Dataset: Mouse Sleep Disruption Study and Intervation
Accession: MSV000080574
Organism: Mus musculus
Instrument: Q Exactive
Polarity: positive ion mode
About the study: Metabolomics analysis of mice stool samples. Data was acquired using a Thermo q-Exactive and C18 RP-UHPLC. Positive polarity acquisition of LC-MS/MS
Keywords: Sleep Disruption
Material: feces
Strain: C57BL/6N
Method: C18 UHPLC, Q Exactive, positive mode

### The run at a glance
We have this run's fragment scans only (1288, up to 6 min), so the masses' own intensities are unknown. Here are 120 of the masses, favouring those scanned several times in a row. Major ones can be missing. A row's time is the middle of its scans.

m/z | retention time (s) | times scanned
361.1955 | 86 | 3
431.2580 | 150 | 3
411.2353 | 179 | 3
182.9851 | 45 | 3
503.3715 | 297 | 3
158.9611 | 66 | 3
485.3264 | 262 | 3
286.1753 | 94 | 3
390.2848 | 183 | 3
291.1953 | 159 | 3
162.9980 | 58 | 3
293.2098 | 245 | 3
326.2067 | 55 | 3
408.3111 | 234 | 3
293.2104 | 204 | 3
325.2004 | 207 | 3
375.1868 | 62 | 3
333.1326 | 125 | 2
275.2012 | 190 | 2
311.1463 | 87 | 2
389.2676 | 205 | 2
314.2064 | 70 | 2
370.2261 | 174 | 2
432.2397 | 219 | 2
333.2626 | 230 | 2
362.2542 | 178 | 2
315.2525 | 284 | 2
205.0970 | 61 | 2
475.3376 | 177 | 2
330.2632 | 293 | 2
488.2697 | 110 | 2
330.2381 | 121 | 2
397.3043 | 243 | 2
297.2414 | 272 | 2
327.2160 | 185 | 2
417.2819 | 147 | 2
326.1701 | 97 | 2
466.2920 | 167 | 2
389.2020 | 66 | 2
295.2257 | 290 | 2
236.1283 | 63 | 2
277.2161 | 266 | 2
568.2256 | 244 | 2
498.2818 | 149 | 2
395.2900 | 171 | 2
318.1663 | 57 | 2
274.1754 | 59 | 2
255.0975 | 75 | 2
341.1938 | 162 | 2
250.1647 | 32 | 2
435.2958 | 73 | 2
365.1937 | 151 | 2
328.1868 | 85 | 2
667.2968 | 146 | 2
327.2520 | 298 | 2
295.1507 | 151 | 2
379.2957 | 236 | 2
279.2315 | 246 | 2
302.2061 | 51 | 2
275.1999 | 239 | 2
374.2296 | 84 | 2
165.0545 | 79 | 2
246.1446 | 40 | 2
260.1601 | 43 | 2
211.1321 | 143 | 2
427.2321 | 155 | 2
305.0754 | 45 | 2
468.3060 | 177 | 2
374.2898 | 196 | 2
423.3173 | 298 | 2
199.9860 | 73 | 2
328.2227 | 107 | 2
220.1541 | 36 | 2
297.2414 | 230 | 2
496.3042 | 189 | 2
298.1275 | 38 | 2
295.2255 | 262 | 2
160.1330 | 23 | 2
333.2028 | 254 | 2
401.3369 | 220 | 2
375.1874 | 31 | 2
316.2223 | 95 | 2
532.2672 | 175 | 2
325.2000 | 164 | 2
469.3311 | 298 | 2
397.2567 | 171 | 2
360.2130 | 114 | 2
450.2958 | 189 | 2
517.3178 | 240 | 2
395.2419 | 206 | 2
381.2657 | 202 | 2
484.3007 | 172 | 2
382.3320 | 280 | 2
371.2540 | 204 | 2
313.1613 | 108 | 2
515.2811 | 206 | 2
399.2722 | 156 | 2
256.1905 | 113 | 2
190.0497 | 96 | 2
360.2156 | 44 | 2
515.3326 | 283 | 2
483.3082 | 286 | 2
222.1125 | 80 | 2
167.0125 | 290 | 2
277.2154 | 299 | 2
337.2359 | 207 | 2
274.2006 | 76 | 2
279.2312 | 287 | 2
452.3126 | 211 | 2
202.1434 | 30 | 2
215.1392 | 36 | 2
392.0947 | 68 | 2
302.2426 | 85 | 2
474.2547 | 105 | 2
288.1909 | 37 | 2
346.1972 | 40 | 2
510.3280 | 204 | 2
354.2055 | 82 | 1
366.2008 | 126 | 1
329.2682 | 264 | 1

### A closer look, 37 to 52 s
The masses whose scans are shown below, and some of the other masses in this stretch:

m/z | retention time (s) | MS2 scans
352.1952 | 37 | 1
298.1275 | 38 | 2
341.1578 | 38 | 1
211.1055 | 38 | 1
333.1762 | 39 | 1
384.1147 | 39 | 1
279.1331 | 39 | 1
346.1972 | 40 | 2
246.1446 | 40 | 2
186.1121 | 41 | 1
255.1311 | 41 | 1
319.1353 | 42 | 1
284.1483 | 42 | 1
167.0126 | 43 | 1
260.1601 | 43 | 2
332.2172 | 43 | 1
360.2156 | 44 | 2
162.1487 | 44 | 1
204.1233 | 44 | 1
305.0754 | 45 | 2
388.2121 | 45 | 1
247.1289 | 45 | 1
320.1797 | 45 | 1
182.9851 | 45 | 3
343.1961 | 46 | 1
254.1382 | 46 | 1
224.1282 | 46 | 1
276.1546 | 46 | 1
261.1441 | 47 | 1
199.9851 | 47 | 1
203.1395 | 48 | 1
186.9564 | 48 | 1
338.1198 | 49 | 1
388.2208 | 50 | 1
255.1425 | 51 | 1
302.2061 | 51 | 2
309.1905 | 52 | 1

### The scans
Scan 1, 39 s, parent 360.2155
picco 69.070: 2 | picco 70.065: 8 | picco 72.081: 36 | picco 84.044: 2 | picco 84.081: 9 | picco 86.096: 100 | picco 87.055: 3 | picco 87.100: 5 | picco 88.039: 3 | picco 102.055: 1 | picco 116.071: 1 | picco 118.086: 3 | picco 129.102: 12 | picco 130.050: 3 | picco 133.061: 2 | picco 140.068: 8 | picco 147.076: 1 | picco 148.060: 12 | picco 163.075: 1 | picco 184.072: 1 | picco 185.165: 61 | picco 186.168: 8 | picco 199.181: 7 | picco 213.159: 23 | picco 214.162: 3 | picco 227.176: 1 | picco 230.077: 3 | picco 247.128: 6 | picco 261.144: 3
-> Tentatively Leu-Val-Glu, CC(C)CC(N)C(=O)NC(C(=O)NC(CCC(=O)O)C(=O)O)C(C)C or a related isomer (C16H29N3O6, [M+H]+).
Structure candidates for C16H29N3O6 [M+H]+, most likely first: 0.08 Leu-Val-Glu, CC(C)CC(N)C(=O)NC(C(=O)NC(CCC(=O)O)C(=O)O)C(C)C; 0.06 Val-Leu-Glu, CC(C)CC(NC(=O)C(N)C(C)C)C(=O)NC(CCC(=O)O)C(=O)O; 0.86 something else
Peak assignments: 247.128 C10H19N2O5+ loss of C6H11NO; 213.159 C11H21N2O2+ loss of C5H9NO4; 199.181 C11H23N2O+ loss of C5H7NO5; 185.165 C10H21N2O+ loss of C6H9NO5; 148.060 C5H10NO4+; 129.102 C6H13N2O+; 86.096 C5H12N+; 84.081 C5H10N+; 72.081 C4H10N+; 70.065 C4H8N+

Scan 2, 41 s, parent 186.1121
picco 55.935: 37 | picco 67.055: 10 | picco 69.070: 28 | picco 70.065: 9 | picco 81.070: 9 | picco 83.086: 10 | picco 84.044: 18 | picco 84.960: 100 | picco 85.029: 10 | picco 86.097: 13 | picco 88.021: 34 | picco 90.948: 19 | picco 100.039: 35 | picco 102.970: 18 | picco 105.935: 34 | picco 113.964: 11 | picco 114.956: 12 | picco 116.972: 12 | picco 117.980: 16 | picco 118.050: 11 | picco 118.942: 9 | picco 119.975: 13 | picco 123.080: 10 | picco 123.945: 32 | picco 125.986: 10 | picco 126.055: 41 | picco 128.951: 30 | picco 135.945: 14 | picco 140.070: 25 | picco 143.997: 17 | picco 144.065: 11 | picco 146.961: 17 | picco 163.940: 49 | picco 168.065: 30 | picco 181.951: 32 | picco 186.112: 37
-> Tentative composition C9H16NO3+. Some main peaks are unassigned, so the spectrum may be mixed.

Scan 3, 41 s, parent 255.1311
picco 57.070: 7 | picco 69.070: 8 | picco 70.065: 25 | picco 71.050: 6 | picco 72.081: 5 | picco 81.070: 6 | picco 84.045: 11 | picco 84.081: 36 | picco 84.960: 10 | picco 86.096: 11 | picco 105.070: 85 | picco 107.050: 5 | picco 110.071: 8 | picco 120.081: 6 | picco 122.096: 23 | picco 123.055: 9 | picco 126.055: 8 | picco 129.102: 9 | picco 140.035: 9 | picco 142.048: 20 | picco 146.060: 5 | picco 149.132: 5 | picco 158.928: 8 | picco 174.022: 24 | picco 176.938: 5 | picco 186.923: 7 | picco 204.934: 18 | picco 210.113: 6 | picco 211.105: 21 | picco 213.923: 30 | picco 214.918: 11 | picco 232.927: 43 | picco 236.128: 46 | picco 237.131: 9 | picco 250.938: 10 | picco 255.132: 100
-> C10H20N2NaO4+; most likely C10H20N2O4 as [M+Na]+. No structure assigned. Class: Carboxylic acids and derivatives. This scan alone may not settle the call.
Structure candidates for C10H20N2O4 [M+Na]+, most likely first: 0.18 Thr-Ile, CCC(C)C(NC(=O)C(N)C(C)O)C(=O)O; 0.09 Threonylleucine, CC(C)CC(NC(=O)C(N)C(C)O)C(=O)O; 0.03 Ile-Thr, CCC(C)C(N)C(=O)NC(C(=O)O)C(C)O; 0.70 something else
Peak assignments: 255.132 C10H20N2NaO4+ precursor; 211.105 C8H16N2NaO3+ loss of C2H4O; 146.060 C9H8NO+; 142.048 C4H9NNaO3+ loss of C6H11NO; 140.035 C6H6NO3+; 129.102 C6H13N2O+ loss of C4H7NaO3; 126.055 C6H8NO2+; 123.055 C6H7N2O+; 122.096 C8H12N+; 120.081 C8H10N+; 107.050 C7H7O+; 105.070 C8H9+; 86.096 C5H12N+ loss of C5H8NNaO4; 84.081 C5H10N+ loss of C5H10NNaO4; 84.045 C4H6NO+ loss of C6H14NNaO3; 81.070 C6H9+ loss of C4H11N2NaO4; 72.081 C4H10N+ loss of C6H10NNaO4; 71.050 C4H7O+ loss of C6H13N2NaO3; 70.065 C4H8N+ loss of C6H12NNaO4; 69.070 C5H9+ loss of C5H11N2NaO4; 57.070 C4H9+ loss of C6H11N2NaO4

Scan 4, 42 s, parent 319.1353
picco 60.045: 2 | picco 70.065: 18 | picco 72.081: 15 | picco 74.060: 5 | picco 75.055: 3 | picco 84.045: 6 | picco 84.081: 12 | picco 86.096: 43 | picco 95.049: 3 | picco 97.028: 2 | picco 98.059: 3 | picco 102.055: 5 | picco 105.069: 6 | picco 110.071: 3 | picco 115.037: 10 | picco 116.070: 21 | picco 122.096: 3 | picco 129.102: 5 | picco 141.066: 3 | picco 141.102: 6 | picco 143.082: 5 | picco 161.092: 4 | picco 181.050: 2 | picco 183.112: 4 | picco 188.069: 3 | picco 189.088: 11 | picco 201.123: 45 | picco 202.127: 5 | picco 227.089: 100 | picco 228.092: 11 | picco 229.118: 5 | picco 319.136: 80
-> By mass alone: 116.070 C5H10NO2+, 105.069 C8H9+, 102.055 C4H8NO2+, 86.096 C5H12N+, 84.081 C5H10N+, 84.045 C4H6NO+, 74.060 C3H8NO+, 72.081 C4H10N+, 70.065 C4H8N+. Possible markers: 86.096 (leucine or isoleucine immonium), 70.065 (proline immonium).

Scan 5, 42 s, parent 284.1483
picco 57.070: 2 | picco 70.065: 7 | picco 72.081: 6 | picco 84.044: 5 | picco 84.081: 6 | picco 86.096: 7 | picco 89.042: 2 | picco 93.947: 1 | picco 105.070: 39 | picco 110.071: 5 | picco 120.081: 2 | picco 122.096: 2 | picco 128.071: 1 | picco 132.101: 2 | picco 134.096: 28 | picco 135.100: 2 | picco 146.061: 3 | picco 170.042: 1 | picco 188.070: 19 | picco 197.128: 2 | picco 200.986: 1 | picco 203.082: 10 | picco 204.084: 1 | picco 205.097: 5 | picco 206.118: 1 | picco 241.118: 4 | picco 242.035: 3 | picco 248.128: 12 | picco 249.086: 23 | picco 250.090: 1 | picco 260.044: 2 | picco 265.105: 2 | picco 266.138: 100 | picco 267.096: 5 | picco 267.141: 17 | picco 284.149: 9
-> C14H22NO5+; most likely C14H21NO5 as [M+H]+. No structure assigned.
Peak assignments: 284.149 C14H22NO5+ precursor; 266.138 C14H20NO4+ loss of H2O; 248.128 C14H18NO3+ loss of 2 H2O; 188.070 C11H10NO2+; 134.096 C9H12N+ loss of C5H10O5; 105.070 C8H9+ loss of C6H13NO5; 86.096 C5H12N+ loss of C9H10O5; 84.081 C5H10N+; 84.044 C4H6NO+; 72.081 C4H10N+; 70.065 C4H8N+

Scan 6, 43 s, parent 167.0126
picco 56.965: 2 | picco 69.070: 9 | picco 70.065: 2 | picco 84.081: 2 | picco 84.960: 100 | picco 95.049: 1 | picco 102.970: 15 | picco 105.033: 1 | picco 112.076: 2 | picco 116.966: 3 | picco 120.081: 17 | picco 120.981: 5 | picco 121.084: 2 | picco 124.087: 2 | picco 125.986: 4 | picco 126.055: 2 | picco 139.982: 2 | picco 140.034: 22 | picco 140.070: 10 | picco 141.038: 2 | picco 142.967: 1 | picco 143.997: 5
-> Probably not a sample metabolite as such: calcium adduct ion, CaC5H7N2O2+.

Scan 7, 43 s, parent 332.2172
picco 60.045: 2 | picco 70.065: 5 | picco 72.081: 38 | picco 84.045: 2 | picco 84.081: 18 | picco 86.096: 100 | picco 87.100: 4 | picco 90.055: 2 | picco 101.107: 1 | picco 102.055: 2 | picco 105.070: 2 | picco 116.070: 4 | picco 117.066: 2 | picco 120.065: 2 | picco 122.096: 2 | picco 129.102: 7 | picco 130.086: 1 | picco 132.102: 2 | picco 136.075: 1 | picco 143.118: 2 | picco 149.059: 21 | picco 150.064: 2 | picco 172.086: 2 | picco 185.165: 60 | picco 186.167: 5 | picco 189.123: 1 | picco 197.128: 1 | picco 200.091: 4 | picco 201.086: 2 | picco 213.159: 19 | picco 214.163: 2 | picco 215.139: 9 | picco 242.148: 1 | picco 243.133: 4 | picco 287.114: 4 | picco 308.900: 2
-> C15H30N3O5+; most likely C15H29N3O5 as [M+H]+. No structure assigned.
Structure candidates for C15H29N3O5 [M+H]+, most likely first: 0.09 Leu-Val-Thr, CC(C)CC(N)C(=O)NC(C(=O)NC(C(=O)O)C(C)O)C(C)C; 0.03 Ile-Val-Thr, CCC(C)C(N)C(=O)NC(C(=O)NC(C(=O)O)C(C)O)C(C)C; 0.88 something else
Peak assignments: 243.133 C11H19N2O4+ loss of C4H11NO; 215.139 C10H19N2O3+ loss of C5H11NO2; 213.159 C11H21N2O2+ loss of C4H9NO3; 200.091 C9H14NO4+ loss of C6H16N2O; 185.165 C10H21N2O+ loss of C5H9NO4; 149.059 C9H9O2+; 129.102 C6H13N2O+; 86.096 C5H12N+; 84.081 C5H10N+; 72.081 C4H10N+; 70.065 C4H8N+

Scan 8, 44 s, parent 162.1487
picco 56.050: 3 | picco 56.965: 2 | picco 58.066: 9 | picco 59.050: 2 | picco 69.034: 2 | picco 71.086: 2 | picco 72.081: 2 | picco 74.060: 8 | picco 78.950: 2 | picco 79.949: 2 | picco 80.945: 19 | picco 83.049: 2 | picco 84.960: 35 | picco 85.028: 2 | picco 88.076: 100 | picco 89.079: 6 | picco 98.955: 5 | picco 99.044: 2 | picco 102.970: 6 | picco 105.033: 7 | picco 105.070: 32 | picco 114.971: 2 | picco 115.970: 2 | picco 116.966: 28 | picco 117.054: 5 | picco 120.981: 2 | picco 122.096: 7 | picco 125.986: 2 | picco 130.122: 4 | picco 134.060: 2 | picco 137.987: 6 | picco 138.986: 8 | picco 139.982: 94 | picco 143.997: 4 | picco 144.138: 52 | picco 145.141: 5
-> C8H20NO2+; most likely C8H19NO2 as [M+H]+. No structure assigned. Some main peaks are unassigned, so the spectrum may be mixed.

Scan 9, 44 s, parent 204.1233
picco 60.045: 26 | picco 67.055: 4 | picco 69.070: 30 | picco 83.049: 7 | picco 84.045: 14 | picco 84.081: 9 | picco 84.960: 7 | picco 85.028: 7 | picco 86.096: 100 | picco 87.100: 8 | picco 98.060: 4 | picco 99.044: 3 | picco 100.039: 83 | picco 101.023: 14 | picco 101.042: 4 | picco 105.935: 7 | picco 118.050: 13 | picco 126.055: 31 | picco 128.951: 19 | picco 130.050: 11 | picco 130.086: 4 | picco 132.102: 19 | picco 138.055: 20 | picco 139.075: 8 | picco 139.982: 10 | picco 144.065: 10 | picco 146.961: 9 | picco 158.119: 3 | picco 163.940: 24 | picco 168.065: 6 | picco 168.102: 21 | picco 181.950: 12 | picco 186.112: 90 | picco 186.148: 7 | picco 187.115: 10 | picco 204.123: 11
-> Ion formula C9H18NO4+; adduct and structure open.
Peak assignments: 204.123 C9H18NO4+ precursor; 186.112 C9H16NO3+ loss of H2O; 168.102 C9H14NO2+ loss of 2 H2O; 144.065 C6H10NO3+ loss of C3H8O; 139.075 C8H11O2+; 138.055 C7H8NO2+; 132.102 C6H14NO2+ loss of C3H4O2; 130.050 C5H8NO3+ loss of C4H10O; 126.055 C6H8NO2+; 118.050 C4H8NO3+ loss of C5H10O; 101.023 C4H5O3+ loss of C5H13NO; 100.039 C4H6NO2+ loss of C5H12O2; 86.096 C5H12N+ loss of C4H6O4; 85.028 C4H5O2+ loss of C5H13NO2; 84.081 C5H10N+ loss of C4H8O4; 84.045 C4H6NO+ loss of C5H12O3; 83.049 C5H7O+ loss of C4H11NO3; 69.070 C5H9+ loss of C4H9NO4; 60.045 C2H6NO+ loss of C7H12O3

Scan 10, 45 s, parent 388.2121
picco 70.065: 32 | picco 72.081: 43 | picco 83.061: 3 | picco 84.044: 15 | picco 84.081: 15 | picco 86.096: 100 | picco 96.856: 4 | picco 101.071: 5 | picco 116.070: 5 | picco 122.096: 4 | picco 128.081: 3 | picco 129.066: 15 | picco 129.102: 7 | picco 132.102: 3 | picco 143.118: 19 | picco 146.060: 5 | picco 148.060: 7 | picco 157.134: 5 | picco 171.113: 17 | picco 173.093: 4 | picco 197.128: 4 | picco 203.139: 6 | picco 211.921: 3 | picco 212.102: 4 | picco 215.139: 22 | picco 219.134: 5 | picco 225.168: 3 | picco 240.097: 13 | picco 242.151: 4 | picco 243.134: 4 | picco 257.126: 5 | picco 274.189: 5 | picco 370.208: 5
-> By mass alone: 86.096 C5H12N+, 84.081 C5H10N+, 84.044 C4H6NO+, 72.081 C4H10N+, 70.065 C4H8N+. Possible markers: 86.096 (leucine or isoleucine immonium), 84.081 (lysine or pipecolate immonium), 84.044 (glutamate or glutamine fragment).

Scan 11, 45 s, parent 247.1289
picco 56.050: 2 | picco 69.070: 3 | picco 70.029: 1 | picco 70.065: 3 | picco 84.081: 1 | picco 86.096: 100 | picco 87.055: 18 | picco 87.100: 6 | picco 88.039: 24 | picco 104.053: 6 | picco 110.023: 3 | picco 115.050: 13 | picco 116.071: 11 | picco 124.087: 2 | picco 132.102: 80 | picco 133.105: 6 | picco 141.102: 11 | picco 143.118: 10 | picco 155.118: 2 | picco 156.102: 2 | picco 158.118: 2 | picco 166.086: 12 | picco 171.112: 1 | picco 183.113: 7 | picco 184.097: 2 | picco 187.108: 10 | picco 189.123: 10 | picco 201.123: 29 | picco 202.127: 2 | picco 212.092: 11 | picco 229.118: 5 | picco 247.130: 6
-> Level 2: aspartylleucine | C10H18N2O5 | [M+H]+ | N(C(=O)C(N)CC(=O)O)C(CC(C)C)C(=O)O Isomers are not excluded.
Peak assignments: 247.130 C10H19N2O5+ precursor; 229.118 C10H17N2O4+ loss of H2O; 212.092 C10H14NO4+ loss of H2O + NH3; 201.123 C9H17N2O3+ loss of CH2O2; 189.123 C8H17N2O3+ loss of C2H2O2; 187.108 C8H15N2O3+ loss of C2H4O2; 184.097 C9H14NO3+ loss of CH5NO2; 183.113 C9H15N2O2+ loss of CH2O2 + H2O; 166.086 C9H12NO2+; 156.102 C8H14NO2+ loss of C2H5NO3; 155.118 C8H15N2O+ loss of C2H4O4; 143.118 C7H15N2O+ loss of C3H4O4; 141.102 C7H13N2O+ loss of C3H6O4; 132.102 C6H14NO2+ loss of C4H5NO3; 116.071 C5H10NO2+ loss of C5H9NO3; 115.050 C4H7N2O2+ loss of C6H12O3; 110.023 C5H4NO2+; 88.039 C3H6NO2+ loss of C7H13NO3; 87.055 C3H7N2O+ loss of C7H12O4; 86.096 C5H12N+ loss of C5H7NO5; 84.081 C5H10N+ loss of C5H9NO5; 70.065 C4H8N+ loss of C6H11NO5; 70.029 C3H4NO+ loss of C7H15NO4; 69.070 C5H9+ loss of C5H10N2O5; 56.050 C3H6N+ loss of C7H13NO5

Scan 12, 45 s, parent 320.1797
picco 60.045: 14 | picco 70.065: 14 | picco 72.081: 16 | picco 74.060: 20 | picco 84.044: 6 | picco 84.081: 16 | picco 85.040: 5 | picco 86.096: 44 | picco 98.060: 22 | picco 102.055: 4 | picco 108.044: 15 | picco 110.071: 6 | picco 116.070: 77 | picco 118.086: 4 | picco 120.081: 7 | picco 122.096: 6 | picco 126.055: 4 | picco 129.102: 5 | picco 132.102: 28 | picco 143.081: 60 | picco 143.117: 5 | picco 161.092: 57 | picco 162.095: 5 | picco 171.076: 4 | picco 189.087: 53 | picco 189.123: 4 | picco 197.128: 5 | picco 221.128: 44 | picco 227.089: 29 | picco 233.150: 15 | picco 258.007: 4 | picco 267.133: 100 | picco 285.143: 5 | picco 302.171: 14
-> C13H26N3O6+; most likely C13H25N3O6 as [M+H]+. No structure assigned. Class: Carboxylic acids and derivatives.
Structure candidates for C13H25N3O6 [M+H]+, most likely first: 0.08 Ser-Thr-Ile, CCC(C)C(NC(=O)C(NC(=O)C(N)CO)C(C)O)C(=O)O; 0.06 Ser-Thr-Leu, CC(C)CC(NC(=O)C(NC(=O)C(N)CO)C(C)O)C(=O)O; 0.86 something else
Peak assignments: 302.171 C13H24N3O5+ loss of H2O; 285.143 C13H21N2O5+ loss of H2O + NH3; 267.133 C13H19N2O4+ loss of 2 H2O + NH3; 233.150 C10H21N2O4+ loss of C3H5NO2; 221.128 C12H17N2O2+; 197.128 C10H17N2O2+ loss of C3H9NO4; 189.123 C8H17N2O3+ loss of C5H9NO3; 189.087 C7H13N2O4+ loss of C6H13NO2; 161.092 C6H13N2O3+ loss of C7H13NO3; 143.117 C7H15N2O+ loss of C6H11NO5; 143.081 C6H11N2O2+ loss of C7H15NO4; 132.102 C6H14NO2+ loss of C7H12N2O4; 129.102 C6H13N2O+ loss of C7H13NO5; 126.055 C6H8NO2+ loss of C7H18N2O4; 122.096 C8H12N+ loss of C5H14N2O6; 120.081 C8H10N+; 116.070 C5H10NO2+; 110.071 C5H8N3+; 108.044 C6H6NO+; 102.055 C4H8NO2+; 98.060 C5H8NO+; 86.096 C5H12N+; 85.040 C3H5N2O+; 84.081 C5H10N+; 84.044 C4H6NO+; 74.060 C3H8NO+; 72.081 C4H10N+; 70.065 C4H8N+; 60.045 C2H6NO+

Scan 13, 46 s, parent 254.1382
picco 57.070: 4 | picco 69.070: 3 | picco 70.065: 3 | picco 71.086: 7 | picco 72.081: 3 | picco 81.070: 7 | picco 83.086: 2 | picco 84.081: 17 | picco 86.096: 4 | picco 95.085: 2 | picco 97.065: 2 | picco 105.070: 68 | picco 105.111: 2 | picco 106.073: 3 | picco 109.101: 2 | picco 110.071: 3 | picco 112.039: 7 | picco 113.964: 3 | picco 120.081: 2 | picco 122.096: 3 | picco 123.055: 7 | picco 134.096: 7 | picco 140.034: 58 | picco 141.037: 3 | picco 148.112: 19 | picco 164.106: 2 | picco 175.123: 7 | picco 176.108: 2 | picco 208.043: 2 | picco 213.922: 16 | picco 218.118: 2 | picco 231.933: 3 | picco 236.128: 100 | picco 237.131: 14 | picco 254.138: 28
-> C13H20NO4+; most likely C13H19NO4 as [M+H]+. No structure assigned.
Peak assignments: 254.138 C13H20NO4+ precursor; 236.128 C13H18NO3+ loss of H2O; 148.112 C10H14N+ loss of C3H6O4; 140.034 C6H6NO3+ loss of C7H14O; 134.096 C9H12N+ loss of C4H8O4; 112.039 C5H6NO2+ loss of C8H14O2; 105.070 C8H9+ loss of C5H11NO4; 86.096 C5H12N+ loss of C8H8O4; 84.081 C5H10N+ loss of C8H10O4; 81.070 C6H9+ loss of C7H11NO4; 71.086 C5H11+ loss of C8H9NO4

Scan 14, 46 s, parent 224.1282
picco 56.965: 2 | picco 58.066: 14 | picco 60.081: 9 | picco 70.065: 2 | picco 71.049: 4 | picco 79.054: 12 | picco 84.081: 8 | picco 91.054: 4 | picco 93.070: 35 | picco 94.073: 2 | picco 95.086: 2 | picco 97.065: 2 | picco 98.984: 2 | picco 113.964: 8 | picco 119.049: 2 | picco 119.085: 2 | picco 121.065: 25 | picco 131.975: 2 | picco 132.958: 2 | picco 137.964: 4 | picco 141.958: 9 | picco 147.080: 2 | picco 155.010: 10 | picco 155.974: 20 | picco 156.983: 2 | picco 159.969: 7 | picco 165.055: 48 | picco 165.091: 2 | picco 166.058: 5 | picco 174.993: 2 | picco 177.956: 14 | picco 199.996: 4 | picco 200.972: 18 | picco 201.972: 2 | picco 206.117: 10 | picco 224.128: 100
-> Ion formula C12H18NO3+; adduct and structure open.
Peak assignments: 224.128 C12H18NO3+ precursor; 206.117 C12H16NO2+ loss of H2O; 165.055 C9H9O3+ loss of C3H9N; 121.065 C8H9O+ loss of C4H9NO2; 119.049 C8H7O+ loss of C4H11NO2; 93.070 C7H9+ loss of C5H9NO3; 91.054 C7H7+ loss of C5H11NO3; 84.081 C5H10N+ loss of C7H8O3; 79.054 C6H7+ loss of C6H11NO3; 71.049 C4H7O+ loss of C8H11NO2; 60.081 C3H10N+ loss of C9H8O3; 58.066 C3H8N+ loss of C9H10O3

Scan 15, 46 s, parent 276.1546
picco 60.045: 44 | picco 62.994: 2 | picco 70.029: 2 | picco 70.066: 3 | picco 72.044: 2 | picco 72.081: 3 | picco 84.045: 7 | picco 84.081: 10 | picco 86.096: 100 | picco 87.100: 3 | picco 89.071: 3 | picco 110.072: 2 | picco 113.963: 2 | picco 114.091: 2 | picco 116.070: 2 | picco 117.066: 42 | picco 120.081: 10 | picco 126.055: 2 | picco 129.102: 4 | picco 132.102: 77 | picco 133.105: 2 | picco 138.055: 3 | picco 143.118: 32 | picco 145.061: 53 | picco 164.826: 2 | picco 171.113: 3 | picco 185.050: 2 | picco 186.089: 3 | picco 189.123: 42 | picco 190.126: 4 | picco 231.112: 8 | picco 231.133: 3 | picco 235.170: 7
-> C11H22N3O5+; most likely C11H21N3O5 as [M+H]+. No structure assigned. Class: Carboxylic acids and derivatives.
Structure candidates for C11H21N3O5 [M+H]+, most likely first: 0.45 Ser-Gly-Leu, CC(C)CC(NC(=O)CNC(=O)C(N)CO)C(=O)O; 0.05 Ser-Gly-Ile, CCC(C)C(NC(=O)CNC(=O)C(N)CO)C(=O)O; 0.50 something else
Peak assignments: 189.123 C8H17N2O3+ loss of C3H5NO2; 145.061 C5H9N2O3+ loss of C6H13NO2; 143.118 C7H15N2O+ loss of C4H7NO4; 132.102 C6H14NO2+ loss of C5H8N2O3; 120.081 C8H10N+; 117.066 C4H9N2O2+ loss of C7H13NO3; 86.096 C5H12N+ loss of C6H10N2O5; 84.081 C5H10N+ loss of C6H12N2O5; 84.045 C4H6NO+ loss of C7H16N2O4; 60.045 C2H6NO+

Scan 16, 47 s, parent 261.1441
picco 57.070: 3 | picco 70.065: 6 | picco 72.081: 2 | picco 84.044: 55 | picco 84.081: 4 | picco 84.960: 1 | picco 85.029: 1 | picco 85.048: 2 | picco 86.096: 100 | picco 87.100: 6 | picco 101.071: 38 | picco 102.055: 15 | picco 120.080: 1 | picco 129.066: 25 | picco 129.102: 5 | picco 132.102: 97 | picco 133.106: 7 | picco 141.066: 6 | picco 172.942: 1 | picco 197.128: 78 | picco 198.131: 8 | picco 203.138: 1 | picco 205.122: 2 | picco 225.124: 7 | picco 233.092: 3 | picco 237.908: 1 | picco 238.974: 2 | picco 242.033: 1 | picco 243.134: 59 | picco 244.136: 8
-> C11H21N2O5+; most likely C11H20N2O5 as [M+H]+. No structure assigned. Class: Carboxylic acids and derivatives.
Structure candidates for C11H20N2O5 [M+H]+, most likely first: 0.43 glutamylisoleucine, CCC(C)C(NC(=O)C(N)CCC(=O)O)C(=O)O; 0.03 Glu-Leu, CC(C)CC(NC(=O)C(N)CCC(=O)O)C(=O)O; 0.03 gamma-Glu-Ile, CCC(C)C(NC(=O)CCC(N)C(=O)O)C(=O)O; 0.51 something else
Peak assignments: 243.134 C11H19N2O4+ loss of H2O; 225.124 C11H17N2O3+ loss of 2 H2O; 197.128 C10H17N2O2+ loss of CH2O2 + H2O; 141.066 C6H9N2O2+ loss of C5H12O3; 132.102 C6H14NO2+ loss of C5H7NO3; 129.102 C6H13N2O+ loss of C5H8O4; 129.066 C5H9N2O2+ loss of C6H12O3; 102.055 C4H8NO2+ loss of C7H13NO3; 101.071 C4H9N2O+ loss of C7H12O4; 86.096 C5H12N+ loss of C6H9NO5; 84.044 C4H6NO+ loss of C7H15NO4; 70.065 C4H8N+ loss of C7H13NO5

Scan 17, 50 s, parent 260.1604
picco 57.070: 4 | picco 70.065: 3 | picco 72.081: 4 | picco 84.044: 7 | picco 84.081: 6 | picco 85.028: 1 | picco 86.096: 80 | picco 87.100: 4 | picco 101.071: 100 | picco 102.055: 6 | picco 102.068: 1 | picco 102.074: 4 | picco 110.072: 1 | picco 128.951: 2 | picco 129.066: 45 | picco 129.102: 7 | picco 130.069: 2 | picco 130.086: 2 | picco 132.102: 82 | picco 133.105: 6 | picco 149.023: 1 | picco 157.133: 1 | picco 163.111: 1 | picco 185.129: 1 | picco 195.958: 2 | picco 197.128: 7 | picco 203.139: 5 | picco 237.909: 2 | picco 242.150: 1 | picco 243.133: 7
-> C11H22N3O4+; most likely C11H21N3O4 as [M+H]+. No structure assigned. Class: Carboxylic acids and derivatives.
Peak assignments: 243.133 C11H19N2O4+ loss of NH3; 203.139 C9H19N2O3+ loss of C2H3NO; 197.128 C10H17N2O2+ loss of CH5NO2; 132.102 C6H14NO2+ loss of C5H8N2O2; 129.102 C6H13N2O+ loss of C5H9NO3; 129.066 C5H9N2O2+ loss of C6H13NO2; 102.055 C4H8NO2+ loss of C7H14N2O2; 101.071 C4H9N2O+ loss of C7H13NO3; 86.096 C5H12N+ loss of C6H10N2O4; 84.081 C5H10N+ loss of C6H12N2O4; 84.044 C4H6NO+ loss of C7H16N2O3; 57.070 C4H9+

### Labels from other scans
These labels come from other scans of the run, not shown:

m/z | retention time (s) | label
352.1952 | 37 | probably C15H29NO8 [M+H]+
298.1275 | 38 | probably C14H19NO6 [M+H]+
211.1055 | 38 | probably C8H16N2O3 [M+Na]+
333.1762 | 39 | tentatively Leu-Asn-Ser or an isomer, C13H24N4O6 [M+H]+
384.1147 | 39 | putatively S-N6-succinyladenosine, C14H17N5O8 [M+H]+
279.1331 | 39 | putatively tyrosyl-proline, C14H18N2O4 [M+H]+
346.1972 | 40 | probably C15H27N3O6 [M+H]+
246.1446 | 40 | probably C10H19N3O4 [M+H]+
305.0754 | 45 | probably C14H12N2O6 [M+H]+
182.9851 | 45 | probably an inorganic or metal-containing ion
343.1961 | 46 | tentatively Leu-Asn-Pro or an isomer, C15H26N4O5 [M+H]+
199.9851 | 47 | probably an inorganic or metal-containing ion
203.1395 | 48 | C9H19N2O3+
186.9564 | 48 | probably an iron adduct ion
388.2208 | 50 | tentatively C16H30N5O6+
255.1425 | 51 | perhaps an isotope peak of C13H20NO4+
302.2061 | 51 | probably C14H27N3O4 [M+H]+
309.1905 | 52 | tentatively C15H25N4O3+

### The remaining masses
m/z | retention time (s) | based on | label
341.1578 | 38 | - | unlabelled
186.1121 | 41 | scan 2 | tentatively C9H16NO3+ (the spectrum may be mixed)
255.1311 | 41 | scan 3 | probably C10H20N2O4 [M+Na]+
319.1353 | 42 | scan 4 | unlabelled
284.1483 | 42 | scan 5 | probably C14H21NO5 [M+H]+
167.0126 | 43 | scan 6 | probably a calcium adduct ion
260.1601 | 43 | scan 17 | probably C11H21N3O4 [M+H]+
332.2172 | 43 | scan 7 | probably C15H29N3O5 [M+H]+
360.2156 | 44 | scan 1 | tentatively Leu-Val-Glu or an isomer, C16H29N3O6 [M+H]+
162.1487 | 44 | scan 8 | probably C8H19NO2 [M+H]+ (the spectrum may be mixed)
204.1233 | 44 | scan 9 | C9H18NO4+
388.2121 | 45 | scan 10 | unlabelled
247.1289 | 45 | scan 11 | putatively aspartylleucine or an isomer, C10H18N2O5 [M+H]+
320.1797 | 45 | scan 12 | probably C13H25N3O6 [M+H]+
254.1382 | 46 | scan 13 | probably C13H19NO4 [M+H]+
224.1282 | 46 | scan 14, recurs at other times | C12H18NO3+ (perhaps background, or a peak's tail)
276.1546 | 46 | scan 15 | probably C11H21N3O5 [M+H]+
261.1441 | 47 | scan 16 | probably C11H20N2O5 [M+H]+
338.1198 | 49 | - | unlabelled